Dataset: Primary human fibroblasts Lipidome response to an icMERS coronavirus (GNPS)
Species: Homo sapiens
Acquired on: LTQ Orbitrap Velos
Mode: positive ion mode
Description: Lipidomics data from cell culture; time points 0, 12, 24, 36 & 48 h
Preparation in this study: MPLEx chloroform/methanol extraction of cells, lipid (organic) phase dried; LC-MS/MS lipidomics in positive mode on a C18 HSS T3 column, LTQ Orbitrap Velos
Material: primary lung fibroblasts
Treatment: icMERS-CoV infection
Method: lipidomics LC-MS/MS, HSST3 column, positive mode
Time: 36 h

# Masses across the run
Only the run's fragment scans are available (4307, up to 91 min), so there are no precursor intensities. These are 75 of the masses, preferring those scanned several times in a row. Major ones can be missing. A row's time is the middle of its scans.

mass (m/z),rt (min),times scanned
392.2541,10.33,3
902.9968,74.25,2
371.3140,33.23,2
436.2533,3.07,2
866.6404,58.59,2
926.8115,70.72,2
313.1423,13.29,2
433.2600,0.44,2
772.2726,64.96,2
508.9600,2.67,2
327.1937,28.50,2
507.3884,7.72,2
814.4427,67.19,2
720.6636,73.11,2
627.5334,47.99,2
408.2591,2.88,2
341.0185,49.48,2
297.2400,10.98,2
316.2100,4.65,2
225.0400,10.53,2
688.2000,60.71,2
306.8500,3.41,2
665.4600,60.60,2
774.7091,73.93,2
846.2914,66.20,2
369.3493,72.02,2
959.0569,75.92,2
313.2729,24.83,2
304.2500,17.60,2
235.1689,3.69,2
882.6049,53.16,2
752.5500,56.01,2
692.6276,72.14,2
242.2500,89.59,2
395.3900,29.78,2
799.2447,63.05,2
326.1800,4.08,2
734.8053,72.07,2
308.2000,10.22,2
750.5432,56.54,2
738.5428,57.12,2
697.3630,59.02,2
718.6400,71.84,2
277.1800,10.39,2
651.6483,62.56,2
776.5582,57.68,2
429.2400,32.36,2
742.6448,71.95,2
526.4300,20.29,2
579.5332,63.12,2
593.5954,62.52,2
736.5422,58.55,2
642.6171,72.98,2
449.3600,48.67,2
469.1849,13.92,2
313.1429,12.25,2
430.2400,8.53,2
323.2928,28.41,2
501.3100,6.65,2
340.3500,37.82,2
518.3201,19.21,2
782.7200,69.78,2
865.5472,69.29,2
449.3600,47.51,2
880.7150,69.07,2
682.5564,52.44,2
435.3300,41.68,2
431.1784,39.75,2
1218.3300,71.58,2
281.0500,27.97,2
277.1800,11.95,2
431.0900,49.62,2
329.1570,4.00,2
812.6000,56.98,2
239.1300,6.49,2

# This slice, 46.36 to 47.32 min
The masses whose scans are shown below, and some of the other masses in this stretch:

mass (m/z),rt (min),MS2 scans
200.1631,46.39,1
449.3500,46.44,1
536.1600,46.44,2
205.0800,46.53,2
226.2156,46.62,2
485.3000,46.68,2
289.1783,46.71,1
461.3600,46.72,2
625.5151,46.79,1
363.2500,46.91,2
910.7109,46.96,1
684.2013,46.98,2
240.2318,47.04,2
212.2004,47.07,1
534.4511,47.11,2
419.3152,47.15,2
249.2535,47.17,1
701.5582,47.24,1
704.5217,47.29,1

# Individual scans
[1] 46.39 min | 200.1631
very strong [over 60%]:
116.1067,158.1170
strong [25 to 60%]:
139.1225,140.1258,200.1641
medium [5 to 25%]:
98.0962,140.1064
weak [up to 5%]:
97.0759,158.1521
C11H22NO2+; most likely C11H21NO2 as [M+H]+. No structure assigned. Confidence 0.74.
Peak formulas, by exact mass: 98.0962 C6H12N+; 116.1067 C6H14NO+ loss of C5H8O; 140.1064 C8H14NO+ loss of C3H8O; 158.1170 C8H16NO2+ loss of C3H6; 200.1641 C11H22NO2+ (precursor)

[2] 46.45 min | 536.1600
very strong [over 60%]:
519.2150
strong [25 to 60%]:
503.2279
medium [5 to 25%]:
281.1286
Reads as siloxane background ion. A better scan would help confirm this. Confidence 0.93.

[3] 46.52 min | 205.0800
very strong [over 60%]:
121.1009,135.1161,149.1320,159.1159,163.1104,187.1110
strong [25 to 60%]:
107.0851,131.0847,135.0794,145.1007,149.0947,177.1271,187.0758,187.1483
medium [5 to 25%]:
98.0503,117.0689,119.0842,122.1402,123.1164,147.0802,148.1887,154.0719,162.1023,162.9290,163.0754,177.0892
By mass alone: 145.1007 C11H13+.

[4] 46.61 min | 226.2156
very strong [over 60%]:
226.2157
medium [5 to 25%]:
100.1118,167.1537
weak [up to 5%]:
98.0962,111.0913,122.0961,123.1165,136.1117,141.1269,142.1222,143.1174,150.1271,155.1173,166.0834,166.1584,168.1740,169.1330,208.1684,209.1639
Best ion formula, uncertain: C14H28NO+. This spectrum alone may not be enough to confirm it. Confidence 0.78.
Peak formulas, by exact mass: 100.1118 C6H14N+; 122.0961 C8H12N+; 123.1165 C9H15+; 141.1269 C9H17O+ loss of C5H11N; 166.1584 C11H20N+ loss of C3H8O; 168.1740 C11H22N+ loss of C3H6O; 226.2157 C14H28NO+ (precursor)

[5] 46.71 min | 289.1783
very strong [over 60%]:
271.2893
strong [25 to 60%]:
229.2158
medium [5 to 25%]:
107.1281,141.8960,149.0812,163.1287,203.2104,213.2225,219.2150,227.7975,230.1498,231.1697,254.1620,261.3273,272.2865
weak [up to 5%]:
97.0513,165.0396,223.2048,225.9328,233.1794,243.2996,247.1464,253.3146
Best ion formula, uncertain: C18H25O3+. A better scan would help confirm this. Some main peaks are unassigned, so the spectrum may be mixed.

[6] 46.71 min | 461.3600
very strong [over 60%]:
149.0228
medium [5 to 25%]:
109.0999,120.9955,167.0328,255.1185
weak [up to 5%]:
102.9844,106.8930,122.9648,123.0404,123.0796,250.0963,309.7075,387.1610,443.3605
C29H49O4+; most likely C29H48O4 as [M+H]+. No structure assigned. A better scan would help confirm this. Confidence 0.73.
Peak formulas, by exact mass: 109.0999 C8H13+; 123.0796 C8H11O+; 149.0228 C8H5O3+; 167.0328 C8H7O4+
Possible structures for C29H48O4 [M+H]+ (probability): 1-O-decyl 2-O-undecyl benzene-1,2-dicarboxylate, CCCCCCCCCCCOC(=O)c1ccccc1C(=O)OCCCCCCCCCC: 0.15; 1-O-decyl 2-O-(9-methyldecyl) benzene-1,2-dicarboxylate, CCCCCCCCCCOC(=O)c1ccccc1C(=O)OCCCCCCCCC(C)C: 0.07; 2-O-(8-methylnonyl) 1-O-undecyl benzene-1,2-dicarboxylate, CCCCCCCCCCCOC(=O)c1ccccc1C(=O)OCCCCCCCC(C)C: 0.03; none of these: 0.75

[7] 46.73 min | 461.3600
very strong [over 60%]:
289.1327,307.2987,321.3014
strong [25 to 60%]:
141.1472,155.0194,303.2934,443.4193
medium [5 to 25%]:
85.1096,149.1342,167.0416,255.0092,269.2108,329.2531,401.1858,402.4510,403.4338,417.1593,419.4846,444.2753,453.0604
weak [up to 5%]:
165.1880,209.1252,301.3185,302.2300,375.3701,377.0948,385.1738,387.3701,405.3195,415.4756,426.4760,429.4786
Best ion formula, uncertain: C29H49O4+. A better scan would help confirm this. Some main peaks are unassigned, so the spectrum may be mixed.

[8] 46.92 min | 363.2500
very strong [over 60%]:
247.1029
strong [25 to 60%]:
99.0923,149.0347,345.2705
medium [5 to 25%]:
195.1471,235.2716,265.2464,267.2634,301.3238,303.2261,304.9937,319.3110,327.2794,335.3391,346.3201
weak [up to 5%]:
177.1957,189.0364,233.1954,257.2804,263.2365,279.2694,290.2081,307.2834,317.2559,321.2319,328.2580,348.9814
The ion is C22H35O4+. A better scan would help confirm this. Some main peaks are unassigned, so the spectrum may be mixed.

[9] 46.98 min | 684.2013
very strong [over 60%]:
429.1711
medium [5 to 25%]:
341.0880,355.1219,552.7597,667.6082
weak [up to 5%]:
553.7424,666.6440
Reads as siloxane background ion. A better scan would help confirm this. Confidence 0.93.

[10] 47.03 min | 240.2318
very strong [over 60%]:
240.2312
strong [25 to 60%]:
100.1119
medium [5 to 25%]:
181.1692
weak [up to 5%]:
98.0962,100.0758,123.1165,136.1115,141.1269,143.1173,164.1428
Best ion formula, uncertain: C15H30NO+. Confidence 0.64.
Peak formulas, by exact mass: 100.1119 C6H14N+; 123.1165 C9H15+; 141.1269 C9H17O+ loss of C6H13N; 240.2312 C15H30NO+ (precursor)

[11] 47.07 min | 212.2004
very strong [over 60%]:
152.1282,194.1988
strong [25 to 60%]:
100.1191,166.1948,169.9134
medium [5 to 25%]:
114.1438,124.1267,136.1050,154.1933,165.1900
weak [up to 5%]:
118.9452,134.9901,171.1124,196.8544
Best ion formula, uncertain: C13H26NO+. Some main peaks are unassigned, so the spectrum may be mixed.

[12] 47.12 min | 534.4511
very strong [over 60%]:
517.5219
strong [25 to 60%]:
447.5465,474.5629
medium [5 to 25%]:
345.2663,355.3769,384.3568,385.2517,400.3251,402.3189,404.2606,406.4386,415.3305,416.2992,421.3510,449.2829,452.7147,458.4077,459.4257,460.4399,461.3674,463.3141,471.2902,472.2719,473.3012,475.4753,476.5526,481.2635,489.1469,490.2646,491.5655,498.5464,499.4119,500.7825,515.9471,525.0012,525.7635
Best ion formula, uncertain: C33H60NO4+. A better scan would help confirm this.

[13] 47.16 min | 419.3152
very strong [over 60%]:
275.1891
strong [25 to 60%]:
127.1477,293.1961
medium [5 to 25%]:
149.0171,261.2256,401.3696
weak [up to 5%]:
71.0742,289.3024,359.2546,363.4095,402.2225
The ion is C26H43O4+. A better scan would help confirm this. Some main peaks are unassigned, so the spectrum may be mixed.

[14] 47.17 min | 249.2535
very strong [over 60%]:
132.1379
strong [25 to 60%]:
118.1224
By mass alone: 132.1379 C7H18NO+, 118.1224 C6H16NO+.

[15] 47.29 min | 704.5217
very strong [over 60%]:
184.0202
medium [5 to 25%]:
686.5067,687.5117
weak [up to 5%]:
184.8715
Formula candidates: C38H75NO8P+, score 0.31. Neutral losses: H2O to 686.5067.

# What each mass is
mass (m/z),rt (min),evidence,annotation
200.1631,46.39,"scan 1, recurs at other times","probably C11H21NO2 [M+H]+ (perhaps background, or a peak's tail)"
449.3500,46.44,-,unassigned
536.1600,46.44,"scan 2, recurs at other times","probably a siloxane background ion (perhaps background, or a peak's tail)"
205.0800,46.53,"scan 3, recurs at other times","unassigned (perhaps background, or a peak's tail)"
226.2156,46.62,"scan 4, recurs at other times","tentatively C14H28NO+ (perhaps background, or a peak's tail)"
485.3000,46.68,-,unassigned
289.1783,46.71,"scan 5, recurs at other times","tentatively C18H25O3+ (the spectrum may be mixed) (perhaps background, or a peak's tail)"
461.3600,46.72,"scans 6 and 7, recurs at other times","probably C29H48O4 [M+H]+ (perhaps background, or a peak's tail)"
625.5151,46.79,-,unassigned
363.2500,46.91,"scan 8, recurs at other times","probably C22H35O4+ (the spectrum may be mixed) (perhaps background, or a peak's tail)"
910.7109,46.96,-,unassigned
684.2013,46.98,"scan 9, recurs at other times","probably a siloxane background ion (perhaps background, or a peak's tail)"
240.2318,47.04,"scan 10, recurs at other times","tentatively C15H30NO+ (perhaps background, or a peak's tail)"
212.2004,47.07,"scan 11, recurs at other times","tentatively C13H26NO+ (the spectrum may be mixed) (perhaps background, or a peak's tail)"
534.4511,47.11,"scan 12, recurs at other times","tentatively C33H60NO4+ (perhaps background, or a peak's tail)"
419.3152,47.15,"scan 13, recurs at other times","probably C26H43O4+ (the spectrum may be mixed) (perhaps background, or a peak's tail)"
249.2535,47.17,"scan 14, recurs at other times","unassigned (perhaps background, or a peak's tail)"
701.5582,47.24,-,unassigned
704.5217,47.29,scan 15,unassigned